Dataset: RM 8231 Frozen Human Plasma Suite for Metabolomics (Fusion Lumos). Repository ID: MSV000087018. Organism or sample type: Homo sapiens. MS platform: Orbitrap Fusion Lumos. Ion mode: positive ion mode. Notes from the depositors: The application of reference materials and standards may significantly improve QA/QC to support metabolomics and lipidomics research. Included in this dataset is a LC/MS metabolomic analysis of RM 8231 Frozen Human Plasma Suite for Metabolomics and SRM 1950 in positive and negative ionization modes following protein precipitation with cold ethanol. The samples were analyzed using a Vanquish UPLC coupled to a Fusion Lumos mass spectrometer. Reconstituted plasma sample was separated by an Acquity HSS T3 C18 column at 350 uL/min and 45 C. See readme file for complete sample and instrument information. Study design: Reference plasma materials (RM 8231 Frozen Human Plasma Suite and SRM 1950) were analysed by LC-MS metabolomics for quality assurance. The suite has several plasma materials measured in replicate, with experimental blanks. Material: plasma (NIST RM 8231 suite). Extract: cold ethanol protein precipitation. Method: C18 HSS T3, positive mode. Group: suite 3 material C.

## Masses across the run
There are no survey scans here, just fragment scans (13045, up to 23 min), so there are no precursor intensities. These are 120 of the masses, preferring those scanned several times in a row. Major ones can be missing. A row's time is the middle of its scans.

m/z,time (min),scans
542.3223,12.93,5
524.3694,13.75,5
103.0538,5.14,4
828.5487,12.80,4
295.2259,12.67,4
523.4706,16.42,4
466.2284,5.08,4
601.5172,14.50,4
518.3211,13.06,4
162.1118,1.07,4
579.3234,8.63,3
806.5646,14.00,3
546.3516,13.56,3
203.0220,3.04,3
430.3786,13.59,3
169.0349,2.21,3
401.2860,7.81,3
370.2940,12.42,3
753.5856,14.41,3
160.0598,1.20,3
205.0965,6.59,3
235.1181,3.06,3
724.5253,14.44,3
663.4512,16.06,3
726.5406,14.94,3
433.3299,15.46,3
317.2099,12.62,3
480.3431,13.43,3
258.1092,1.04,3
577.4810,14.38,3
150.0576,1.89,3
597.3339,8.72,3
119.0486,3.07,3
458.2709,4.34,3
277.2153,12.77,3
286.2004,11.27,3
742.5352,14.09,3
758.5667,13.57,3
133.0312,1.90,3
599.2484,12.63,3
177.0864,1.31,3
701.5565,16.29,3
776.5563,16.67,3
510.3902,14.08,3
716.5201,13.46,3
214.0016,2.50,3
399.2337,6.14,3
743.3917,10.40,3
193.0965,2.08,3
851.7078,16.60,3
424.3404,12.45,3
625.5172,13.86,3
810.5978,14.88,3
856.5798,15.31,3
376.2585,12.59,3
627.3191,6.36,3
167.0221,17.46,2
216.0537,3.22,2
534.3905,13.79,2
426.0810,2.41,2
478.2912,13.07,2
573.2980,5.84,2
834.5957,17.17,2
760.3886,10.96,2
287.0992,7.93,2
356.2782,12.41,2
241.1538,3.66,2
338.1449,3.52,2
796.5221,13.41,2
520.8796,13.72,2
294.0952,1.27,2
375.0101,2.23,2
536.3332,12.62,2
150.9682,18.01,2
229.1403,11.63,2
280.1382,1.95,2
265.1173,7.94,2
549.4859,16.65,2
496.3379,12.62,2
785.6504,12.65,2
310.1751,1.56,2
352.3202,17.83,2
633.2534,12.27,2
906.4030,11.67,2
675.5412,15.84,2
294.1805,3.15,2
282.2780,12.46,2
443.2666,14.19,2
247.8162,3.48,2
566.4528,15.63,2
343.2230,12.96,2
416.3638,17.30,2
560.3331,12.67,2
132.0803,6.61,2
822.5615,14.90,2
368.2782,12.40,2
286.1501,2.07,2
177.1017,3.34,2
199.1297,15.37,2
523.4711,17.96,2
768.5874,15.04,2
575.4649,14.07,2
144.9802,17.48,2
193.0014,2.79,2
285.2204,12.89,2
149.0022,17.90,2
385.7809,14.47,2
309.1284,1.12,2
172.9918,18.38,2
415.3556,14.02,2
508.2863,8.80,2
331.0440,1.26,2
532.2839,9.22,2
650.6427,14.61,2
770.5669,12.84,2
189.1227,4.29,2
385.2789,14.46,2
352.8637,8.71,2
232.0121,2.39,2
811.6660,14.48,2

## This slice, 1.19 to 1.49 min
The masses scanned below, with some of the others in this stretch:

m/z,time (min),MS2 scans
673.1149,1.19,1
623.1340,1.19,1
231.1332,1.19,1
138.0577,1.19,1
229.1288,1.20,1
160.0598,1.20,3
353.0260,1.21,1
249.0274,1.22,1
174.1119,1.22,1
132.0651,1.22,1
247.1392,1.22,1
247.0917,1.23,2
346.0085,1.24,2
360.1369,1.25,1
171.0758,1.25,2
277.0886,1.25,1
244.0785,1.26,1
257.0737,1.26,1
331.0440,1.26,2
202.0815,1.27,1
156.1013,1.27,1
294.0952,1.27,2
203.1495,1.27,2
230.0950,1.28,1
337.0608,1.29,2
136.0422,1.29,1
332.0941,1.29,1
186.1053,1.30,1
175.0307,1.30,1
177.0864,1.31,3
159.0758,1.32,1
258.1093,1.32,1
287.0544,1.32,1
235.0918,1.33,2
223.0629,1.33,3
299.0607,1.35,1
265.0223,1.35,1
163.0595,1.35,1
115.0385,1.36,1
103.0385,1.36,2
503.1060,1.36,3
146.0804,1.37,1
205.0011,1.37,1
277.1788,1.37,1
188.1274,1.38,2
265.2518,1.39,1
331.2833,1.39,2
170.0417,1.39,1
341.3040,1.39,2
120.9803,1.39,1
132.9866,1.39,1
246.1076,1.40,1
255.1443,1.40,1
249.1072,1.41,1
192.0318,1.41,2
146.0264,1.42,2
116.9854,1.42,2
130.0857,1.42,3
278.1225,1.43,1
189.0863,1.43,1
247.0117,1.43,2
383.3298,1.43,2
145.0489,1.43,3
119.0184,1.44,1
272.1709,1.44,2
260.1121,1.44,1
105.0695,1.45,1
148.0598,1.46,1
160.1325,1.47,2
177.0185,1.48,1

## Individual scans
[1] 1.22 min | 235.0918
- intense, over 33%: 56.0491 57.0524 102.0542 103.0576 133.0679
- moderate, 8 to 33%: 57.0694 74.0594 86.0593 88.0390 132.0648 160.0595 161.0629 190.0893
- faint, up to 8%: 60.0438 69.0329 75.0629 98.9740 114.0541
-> Tentatively Ethylenediaminetriacetic acid, O=C(O)CNCCN(CC(=O)O)CC(=O)O (C8H14N2O6, [M+H]+). Estimated probability 0.69. Class: Carboxylic acids and derivatives.
Peak formulas, by exact mass: 160.0595: C6H10NO4+ loss of C2H5NO2 | 132.0648: C5H10NO3+ loss of C3H5NO3 | 114.0541: C5H8NO2+ loss of C3H7NO4 | 102.0542: C4H8NO2+ loss of C4H7NO4 | 88.0390: C3H6NO2+ loss of C5H9NO4 | 86.0593: C4H8NO+ loss of C4H7NO5 | 74.0594: C3H8NO+ loss of C5H7NO5 | 69.0329: C4H5O+ loss of C4H10N2O5 | 60.0438: C2H6NO+ loss of C6H9NO5 | 57.0694: C4H9+ loss of C4H6N2O6 | 56.0491: C3H6N+ loss of C5H9NO6
Chance of each structure for C8H14N2O6 [M+H]+: Ethylenediaminetriacetic acid, O=C(O)CNCCN(CC(=O)O)CC(=O)O (69%) | other (31%)

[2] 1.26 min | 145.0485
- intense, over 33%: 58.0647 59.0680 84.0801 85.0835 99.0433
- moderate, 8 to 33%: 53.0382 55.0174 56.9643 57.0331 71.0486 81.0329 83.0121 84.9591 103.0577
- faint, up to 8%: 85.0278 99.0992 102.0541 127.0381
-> Mass differences fit CH2O2 to 99.0433, C2H2O3 to 71.0486. Low-mass fragments fit 127.0381 C6H7O3+, 99.0433 C5H7O2+, 85.0278 C4H5O2+, 83.0121 C4H3O2+, 81.0329 C5H5O+, 71.0486 C4H7O+, 57.0331 C3H5O+, 55.0174 C3H3O+, 53.0382 C4H5+.

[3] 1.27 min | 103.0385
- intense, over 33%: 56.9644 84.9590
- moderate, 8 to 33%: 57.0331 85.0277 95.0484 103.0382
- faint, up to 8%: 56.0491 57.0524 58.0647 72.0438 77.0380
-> The ion is C4H7O3+. May be an in-source fragment. Some main peaks are unassigned, so the spectrum may be mixed.

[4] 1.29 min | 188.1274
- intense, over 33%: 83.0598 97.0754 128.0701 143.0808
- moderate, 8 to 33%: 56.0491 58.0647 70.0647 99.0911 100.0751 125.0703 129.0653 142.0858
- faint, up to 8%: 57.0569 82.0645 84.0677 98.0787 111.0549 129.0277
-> The ion is C9H18NO3+. This scan alone may not settle the call. Some main peaks are unassigned, so the spectrum may be mixed.

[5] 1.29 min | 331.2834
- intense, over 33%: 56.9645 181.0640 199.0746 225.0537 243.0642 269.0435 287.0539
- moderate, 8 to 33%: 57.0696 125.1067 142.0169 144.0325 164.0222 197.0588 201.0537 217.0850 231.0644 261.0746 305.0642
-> The ion is C19H39O4+. Some main peaks are unassigned, so the spectrum may be mixed.

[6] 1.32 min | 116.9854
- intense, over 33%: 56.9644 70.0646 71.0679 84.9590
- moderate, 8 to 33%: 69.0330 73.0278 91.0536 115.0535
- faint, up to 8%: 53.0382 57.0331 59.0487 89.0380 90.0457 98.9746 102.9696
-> Likely calcium adduct ion: CaC2H5O3+. Estimated probability 0.73.

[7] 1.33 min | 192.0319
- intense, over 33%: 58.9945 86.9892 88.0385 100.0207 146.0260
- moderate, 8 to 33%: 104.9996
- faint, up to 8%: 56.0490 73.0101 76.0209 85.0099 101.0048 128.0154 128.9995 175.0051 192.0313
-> Tentatively 2-methyl-1,3-thiazolidine-2,4-dicarboxylic acid, CC1(C(=O)O)NC(C(=O)O)CS1 (C6H9NO4S, [M+H]+). Estimated probability 0.61. Class: Carboxylic acids and derivatives.
Peak formulas, by exact mass: 192.0313: C6H10NO4S+ precursor | 146.0260: C5H8NO2S+ loss of CH2O2 | 128.9995: C5H5O2S+ loss of CH5NO2 | 128.0154: C5H6NOS+ loss of CH2O2 + H2O | 104.9996: C3H5O2S+ loss of C3H5NO2 | 101.0048: C4H5OS+ loss of C2H5NO3 | 100.0207: C4H6NS+ loss of C2H4O4 | 88.0385: C3H6NO2+ loss of C3H4O2S | 86.9892: C3H3OS+ loss of C3H7NO3 | 58.9945: C2H3S+ loss of C4H7NO4
Chance of each structure for C6H9NO4S [M+H]+: 2-methyl-1,3-thiazolidine-2,4-dicarboxylic acid, CC1(C(=O)O)NC(C(=O)O)CS1 (61%) | 2-(carboxymethyl)-1,3-thiazolidine-4-carboxylic acid, O=C(O)CC1NC(C(=O)O)CS1 (6%) | thiomorpholine-3,5-dicarboxylic acid, O=C(O)C1CSCC(C(=O)O)N1 (6%) | thiomorpholine-2,5-dicarboxylic acid, O=C(O)C1CSC(C(=O)O)CN1 (5%) | 2-methyl-1,3-thiazolidine-2,5-dicarboxylic acid, CC1(C(=O)O)NCC(C(=O)O)S1 (4%) | other (18%)

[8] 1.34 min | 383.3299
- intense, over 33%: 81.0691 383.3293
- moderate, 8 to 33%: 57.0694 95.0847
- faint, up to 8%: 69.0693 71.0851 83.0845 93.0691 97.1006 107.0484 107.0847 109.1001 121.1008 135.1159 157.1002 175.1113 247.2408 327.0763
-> [M+H]+ of C27H42O; a weak lead is 3,5-cholestadien-7-one, CC(C)CCCC(C)C1CCC2C3C(=O)C=C4C=CCCC4(C)C3CCC12C or something close to it. Estimated probability 0.52.
Peak formulas, by exact mass: 383.3293: C27H43O+ precursor | 247.2408: C18H31+ loss of C9H12O | 175.1113: C12H15O+ | 157.1002: C12H13+ | 135.1159: C10H15+ | 121.1008: C9H13+ | 109.1001: C8H13+ | 107.0847: C8H11+ | 107.0484: C7H7O+ | 97.1006: C7H13+ | 95.0847: C7H11+ | 93.0691: C7H9+ | 83.0845: C6H11+ | 81.0691: C6H9+ | 71.0851: C5H11+ | 69.0693: C5H9+ | 57.0694: C4H9+
Chance of each structure for C27H42O [M+H]+: 3,5-cholestadien-7-one, CC(C)CCCC(C)C1CCC2C3C(=O)C=C4C=CCCC4(C)C3CCC12C (41%) | CC(C)CCCC(C)C1CCC2C3=CC=C4CC(=O)CCC4(C)C3CCC21C (20%) | CC(C)CCCC(C)C1CCC2C3=CC(=O)C4CC=CCC4(C)C3CCC21C (6%) | other (33%)

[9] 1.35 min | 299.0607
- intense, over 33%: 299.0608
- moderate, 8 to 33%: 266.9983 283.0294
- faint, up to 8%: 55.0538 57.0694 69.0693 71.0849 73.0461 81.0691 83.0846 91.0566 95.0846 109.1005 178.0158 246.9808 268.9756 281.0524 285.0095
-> Low-mass fragments fit 95.0846 C7H11+, 83.0846 C6H11+, 81.0691 C6H9+, 71.0849 C5H11+, 69.0693 C5H9+, 57.0694 C4H9+, 55.0538 C4H7+.

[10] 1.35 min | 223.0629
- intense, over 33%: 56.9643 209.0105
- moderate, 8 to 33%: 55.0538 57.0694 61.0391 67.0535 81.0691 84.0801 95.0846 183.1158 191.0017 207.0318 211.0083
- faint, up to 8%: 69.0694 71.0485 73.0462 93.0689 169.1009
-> Low-mass fragments fit 95.0846 C7H11+, 93.0689 C7H9+, 84.0801 C5H10N+, 81.0691 C6H9+, 71.0485 C4H7O+, 69.0694 C5H9+, 67.0535 C5H7+, 57.0694 C4H9+, 55.0538 C4H7+.

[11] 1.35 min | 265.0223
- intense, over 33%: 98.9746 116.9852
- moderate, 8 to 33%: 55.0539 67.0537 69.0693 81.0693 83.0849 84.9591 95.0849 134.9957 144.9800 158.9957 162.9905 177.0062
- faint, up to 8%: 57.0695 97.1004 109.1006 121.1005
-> Likely calcium adduct ion: CaC7H13O8+. This scan alone may not settle the call. Estimated probability 0.90.

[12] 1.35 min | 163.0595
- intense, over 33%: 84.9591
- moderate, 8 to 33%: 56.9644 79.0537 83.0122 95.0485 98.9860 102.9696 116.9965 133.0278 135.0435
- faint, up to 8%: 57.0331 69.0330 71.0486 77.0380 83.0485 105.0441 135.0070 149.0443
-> Ion formula probably C6H11O5+. Some main peaks are unassigned, so the spectrum may be mixed.

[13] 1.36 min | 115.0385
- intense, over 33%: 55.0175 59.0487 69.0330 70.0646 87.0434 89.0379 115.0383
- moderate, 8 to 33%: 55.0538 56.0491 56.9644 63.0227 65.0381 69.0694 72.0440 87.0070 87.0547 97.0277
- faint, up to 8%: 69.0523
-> Mass differences fit CO to 87.0434, C2H4 to 87.0070, CH2O2 to 69.0330, C2H4O2 to 55.0175. Low-mass fragments fit 97.0277 C5H5O2+, 87.0434 C4H7O2+, 87.0070 C3H3O3+, 69.0330 C4H5O+, 65.0381 C5H5+, 63.0227 C5H3+, 59.0487 C3H7O+, 55.0538 C4H7+, 55.0175 C3H3O+.

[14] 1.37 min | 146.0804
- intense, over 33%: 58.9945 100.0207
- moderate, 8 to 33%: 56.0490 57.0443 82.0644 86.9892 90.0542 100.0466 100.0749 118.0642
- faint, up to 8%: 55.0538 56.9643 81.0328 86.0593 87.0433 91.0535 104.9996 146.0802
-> Ion formula probably C6H12NO3+. Some main peaks are unassigned, so the spectrum may be mixed.

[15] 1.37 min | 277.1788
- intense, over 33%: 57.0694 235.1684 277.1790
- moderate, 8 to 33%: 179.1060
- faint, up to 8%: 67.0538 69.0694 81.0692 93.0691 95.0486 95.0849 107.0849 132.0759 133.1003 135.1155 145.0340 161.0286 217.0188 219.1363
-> [M+H]+ of C17H24O3; a weak lead is (2,6-ditert-butyl-4-formylphenyl) acetate, CC(=O)Oc1c(C(C)(C)C)cc(C=O)cc1C(C)(C)C or something close to it. Estimated probability 0.50.
Peak formulas, by exact mass: 277.1790: C17H25O3+ precursor | 235.1684: C15H23O2+ loss of C2H2O | 179.1060: C11H15O2+ loss of C6H10O | 93.0691: C7H9+ loss of C10H16O3 | 81.0692: C6H9+ loss of C11H16O3 | 57.0694: C4H9+
Chance of each structure for C17H24O3 [M+H]+: (2,6-ditert-butyl-4-formylphenyl) acetate, CC(=O)Oc1c(C(C)(C)C)cc(C=O)cc1C(C)(C)C (29%) | (2,4-ditert-butyl-6-formylphenyl) acetate, CC(=O)Oc1c(C=O)cc(C(C)(C)C)cc1C(C)(C)C (5%) | (3,6-ditert-butyl-2-formylphenyl) acetate, CC(=O)Oc1c(C(C)(C)C)ccc(C(C)(C)C)c1C=O (3%) | CC(=O)OC=C1C=C(C(C)(C)C)C(=O)C(C(C)(C)C)=C1 (3%) | other (60%)

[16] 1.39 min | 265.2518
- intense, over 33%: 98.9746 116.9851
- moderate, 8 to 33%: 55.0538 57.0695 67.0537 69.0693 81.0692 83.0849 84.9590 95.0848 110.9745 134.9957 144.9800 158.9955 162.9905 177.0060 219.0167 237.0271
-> The ion is C18H33O+. Some main peaks are unassigned, so the spectrum may be mixed.

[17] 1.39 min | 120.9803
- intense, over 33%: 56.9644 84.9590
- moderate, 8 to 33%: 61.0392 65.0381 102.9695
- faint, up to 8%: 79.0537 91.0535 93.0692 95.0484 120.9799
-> Likely calcium adduct ion: CaCH5O4+. Estimated probability 0.56.

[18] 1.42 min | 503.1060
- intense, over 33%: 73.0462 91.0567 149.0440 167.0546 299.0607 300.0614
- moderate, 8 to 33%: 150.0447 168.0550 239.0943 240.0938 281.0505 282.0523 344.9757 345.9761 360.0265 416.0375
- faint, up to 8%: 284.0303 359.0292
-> Reads as siloxane background ion. Estimated probability 0.95.

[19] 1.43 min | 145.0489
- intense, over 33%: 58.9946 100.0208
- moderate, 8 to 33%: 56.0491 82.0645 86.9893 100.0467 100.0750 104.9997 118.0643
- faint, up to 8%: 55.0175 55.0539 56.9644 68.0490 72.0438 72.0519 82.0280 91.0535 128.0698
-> Ion formula probably C6H9O4+. This scan alone may not settle the call. Some main peaks are unassigned, so the spectrum may be mixed.

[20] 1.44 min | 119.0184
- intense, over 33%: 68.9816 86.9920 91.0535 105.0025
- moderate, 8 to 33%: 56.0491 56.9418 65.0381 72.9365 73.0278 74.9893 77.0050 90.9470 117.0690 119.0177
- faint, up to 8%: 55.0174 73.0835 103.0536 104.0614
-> Likely magnesium adduct ion: MgC2H7O4+. Estimated probability 0.87.

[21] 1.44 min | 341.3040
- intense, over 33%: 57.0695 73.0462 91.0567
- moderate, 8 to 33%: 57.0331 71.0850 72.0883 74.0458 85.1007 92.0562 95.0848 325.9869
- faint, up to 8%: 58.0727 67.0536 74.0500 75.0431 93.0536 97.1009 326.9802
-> The ion is C21H41O3+. This scan alone may not settle the call. Some main peaks are unassigned, so the spectrum may be mixed.

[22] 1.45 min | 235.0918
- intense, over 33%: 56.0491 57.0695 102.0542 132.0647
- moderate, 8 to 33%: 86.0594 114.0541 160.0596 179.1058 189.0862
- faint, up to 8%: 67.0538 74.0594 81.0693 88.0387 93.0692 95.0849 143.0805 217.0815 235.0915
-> Tentatively Ethylenediaminetriacetic acid, O=C(O)CNCCN(CC(=O)O)CC(=O)O (C8H14N2O6, [M+H]+). Estimated probability 0.68. Class: Carboxylic acids and derivatives.
Peak formulas, by exact mass: 235.0915: C8H15N2O6+ precursor | 217.0815: C8H13N2O5+ loss of H2O | 189.0862: C7H13N2O4+ loss of CH2O2 | 160.0596: C6H10NO4+ loss of C2H5NO2 | 143.0805: C6H11N2O2+ loss of C2H4O4 | 132.0647: C5H10NO3+ loss of C3H5NO3 | 114.0541: C5H8NO2+ loss of C3H7NO4 | 102.0542: C4H8NO2+ loss of C4H7NO4 | 95.0849: C7H11+ loss of CH4N2O6 | 93.0692: C7H9+ loss of CH6N2O6 | 88.0387: C3H6NO2+ loss of C5H9NO4 | 86.0594: C4H8NO+ loss of C4H7NO5 | 81.0693: C6H9+ loss of C2H6N2O6 | 74.0594: C3H8NO+ loss of C5H7NO5 | 67.0538: C5H7+ loss of C3H8N2O6 | 57.0695: C4H9+ loss of C4H6N2O6 | 56.0491: C3H6N+ loss of C5H9NO6
Chance of each structure for C8H14N2O6 [M+H]+: Ethylenediaminetriacetic acid, O=C(O)CNCCN(CC(=O)O)CC(=O)O (68%) | other (32%)

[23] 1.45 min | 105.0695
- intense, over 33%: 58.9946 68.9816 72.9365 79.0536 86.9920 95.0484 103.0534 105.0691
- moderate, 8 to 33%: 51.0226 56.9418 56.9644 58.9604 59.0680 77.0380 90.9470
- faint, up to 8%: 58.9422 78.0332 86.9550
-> Ion formula probably C8H9+.

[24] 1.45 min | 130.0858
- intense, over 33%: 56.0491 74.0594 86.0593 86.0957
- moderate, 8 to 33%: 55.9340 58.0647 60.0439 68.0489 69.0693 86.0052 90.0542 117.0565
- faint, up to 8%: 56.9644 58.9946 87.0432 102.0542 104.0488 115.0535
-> The ion is C6H12NO2+. May be an in-source fragment. Estimated probability 0.92.
Peak formulas, by exact mass: 102.0542: C4H8NO2+ loss of C2H4 | 90.0542: C3H8NO2+ loss of C3H4 | 86.0957: C5H12N+ loss of CO2 | 86.0593: C4H8NO+ loss of C2H4O | 74.0594: C3H8NO+ loss of C3H4O | 69.0693: C5H9+ loss of CH3NO2 | 68.0489: C4H6N+ loss of C2H6O2 | 60.0439: C2H6NO+ loss of C4H6O | 58.0647: C3H8N+ loss of C3H4O2 | 56.0491: C3H6N+ loss of C3H6O2

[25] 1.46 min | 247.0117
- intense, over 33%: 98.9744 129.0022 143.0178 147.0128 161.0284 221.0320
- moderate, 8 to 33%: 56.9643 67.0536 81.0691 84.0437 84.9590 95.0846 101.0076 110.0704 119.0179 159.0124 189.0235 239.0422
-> Likely calcium adduct ion: CaC7H11O7+. This scan alone may not settle the call. Estimated probability 0.84.

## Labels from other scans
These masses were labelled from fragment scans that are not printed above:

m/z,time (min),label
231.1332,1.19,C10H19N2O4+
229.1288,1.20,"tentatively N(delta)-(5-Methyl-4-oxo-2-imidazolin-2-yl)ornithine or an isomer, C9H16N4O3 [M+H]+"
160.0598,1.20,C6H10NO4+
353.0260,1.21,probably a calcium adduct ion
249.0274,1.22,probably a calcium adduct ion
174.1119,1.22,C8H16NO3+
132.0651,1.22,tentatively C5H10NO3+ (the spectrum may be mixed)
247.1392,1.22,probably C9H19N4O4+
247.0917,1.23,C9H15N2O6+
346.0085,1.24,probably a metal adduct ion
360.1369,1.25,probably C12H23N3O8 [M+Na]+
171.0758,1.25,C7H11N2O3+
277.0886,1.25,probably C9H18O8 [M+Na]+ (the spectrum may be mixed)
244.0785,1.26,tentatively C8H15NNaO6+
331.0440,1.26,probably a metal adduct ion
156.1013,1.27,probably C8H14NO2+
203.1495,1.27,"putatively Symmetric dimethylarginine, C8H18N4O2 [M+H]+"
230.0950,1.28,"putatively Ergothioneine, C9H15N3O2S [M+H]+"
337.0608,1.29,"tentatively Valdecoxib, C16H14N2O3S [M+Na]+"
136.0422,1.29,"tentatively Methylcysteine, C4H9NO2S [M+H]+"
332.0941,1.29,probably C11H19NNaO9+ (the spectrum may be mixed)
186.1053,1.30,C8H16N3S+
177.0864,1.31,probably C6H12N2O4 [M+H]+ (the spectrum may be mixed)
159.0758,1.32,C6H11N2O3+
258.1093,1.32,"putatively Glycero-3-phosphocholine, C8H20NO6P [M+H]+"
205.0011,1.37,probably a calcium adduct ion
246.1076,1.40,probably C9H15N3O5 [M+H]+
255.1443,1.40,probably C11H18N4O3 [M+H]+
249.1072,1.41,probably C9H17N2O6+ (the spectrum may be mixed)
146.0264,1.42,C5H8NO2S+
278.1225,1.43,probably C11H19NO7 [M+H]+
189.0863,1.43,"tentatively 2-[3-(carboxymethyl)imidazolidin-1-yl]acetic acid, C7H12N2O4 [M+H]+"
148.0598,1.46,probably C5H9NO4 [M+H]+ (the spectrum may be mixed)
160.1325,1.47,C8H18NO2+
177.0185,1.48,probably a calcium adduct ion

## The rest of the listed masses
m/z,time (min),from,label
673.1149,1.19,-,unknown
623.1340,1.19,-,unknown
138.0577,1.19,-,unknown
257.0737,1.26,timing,probably [M+Na]+ of the molecule that gives 235.0918 (tentatively Ethylenediaminetriacetic acid)
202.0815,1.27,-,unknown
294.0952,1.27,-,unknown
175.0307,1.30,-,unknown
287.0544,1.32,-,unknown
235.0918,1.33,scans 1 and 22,"tentatively Ethylenediaminetriacetic acid, C8H14N2O6 [M+H]+"
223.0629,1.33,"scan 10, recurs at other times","unknown (perhaps background, or a peak's tail)"
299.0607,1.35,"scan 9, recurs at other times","unknown (perhaps background, or a peak's tail)"
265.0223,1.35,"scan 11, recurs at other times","probably a calcium adduct ion (perhaps background, or a peak's tail)"
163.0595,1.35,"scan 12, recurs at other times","tentatively C6H11O5+ (the spectrum may be mixed) (perhaps background, or a peak's tail)"
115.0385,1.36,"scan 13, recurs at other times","unknown (perhaps background, or a peak's tail)"
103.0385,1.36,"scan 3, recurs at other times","probably C4H7O3+ (the spectrum may be mixed) (perhaps background, or a peak's tail)"
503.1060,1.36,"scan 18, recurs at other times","probably a siloxane background ion (perhaps background, or a peak's tail)"
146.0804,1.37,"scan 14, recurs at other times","tentatively C6H12NO3+ (the spectrum may be mixed) (perhaps background, or a peak's tail)"
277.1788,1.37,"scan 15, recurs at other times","tentatively (2,6-ditert-butyl-4-formylphenyl) acetate or an isomer, C17H24O3 [M+H]+, usually a lab contaminant (perhaps background, or a peak's tail)"
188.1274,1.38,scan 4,probably C9H18NO3+ (the spectrum may be mixed)
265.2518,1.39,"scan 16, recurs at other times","probably C18H33O+ (the spectrum may be mixed) (perhaps background, or a peak's tail)"
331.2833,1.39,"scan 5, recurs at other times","probably C19H39O4+ (the spectrum may be mixed) (perhaps background, or a peak's tail)"
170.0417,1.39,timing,probably [M+Na]+ of the molecule that gives 148.0598 (C5H9NO4)
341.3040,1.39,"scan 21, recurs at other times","probably C21H41O3+ (the spectrum may be mixed) (perhaps background, or a peak's tail)"
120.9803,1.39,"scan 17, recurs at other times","probably a calcium adduct ion (perhaps background, or a peak's tail)"
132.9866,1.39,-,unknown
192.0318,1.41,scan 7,"tentatively 2-methyl-1,3-thiazolidine-2,4-dicarboxylic acid, C6H9NO4S [M+H]+"
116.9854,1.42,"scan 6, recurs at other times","probably a calcium adduct ion (perhaps background, or a peak's tail)"
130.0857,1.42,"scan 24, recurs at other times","C6H12NO2+ (perhaps background, or a peak's tail)"
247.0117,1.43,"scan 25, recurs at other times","probably a calcium adduct ion (perhaps background, or a peak's tail)"
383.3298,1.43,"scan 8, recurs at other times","tentatively 3,5-cholestadien-7-one or an isomer, C27H42O [M+H]+ (perhaps background, or a peak's tail)"
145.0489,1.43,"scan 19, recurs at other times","tentatively C6H9O4+ (the spectrum may be mixed) (perhaps background, or a peak's tail)"
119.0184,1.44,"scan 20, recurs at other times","probably a magnesium adduct ion (perhaps background, or a peak's tail)"
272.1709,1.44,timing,probably [M+NH4]+ of the molecule that gives 255.1443 (C11H18N4O3)
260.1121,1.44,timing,probably [M+H-H2O]+ of the molecule that gives 278.1225 (C11H19NO7)
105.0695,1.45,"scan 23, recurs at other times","tentatively C8H9+ (perhaps background, or a peak's tail)"

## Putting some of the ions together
- At 1.33 min, 2 masses probably come from one molecule, tentatively Ethylenediaminetriacetic acid (C8H14N2O6): 235.0918 [M+H]+ and 257.0737 [M+Na]+.
- At 1.40 min, 2 masses probably come from one molecule, C11H18N4O3: 255.1443 [M+H]+ and 272.1709 [M+NH4]+.
- At 1.43 min, 2 masses probably come from one molecule, C11H19NO7: 278.1225 [M+H]+ and 260.1121 [M+H-H2O]+.
- At 1.46 min, 2 masses probably come from one molecule, C5H9NO4: 148.0598 [M+H]+ and 170.0417 [M+Na]+.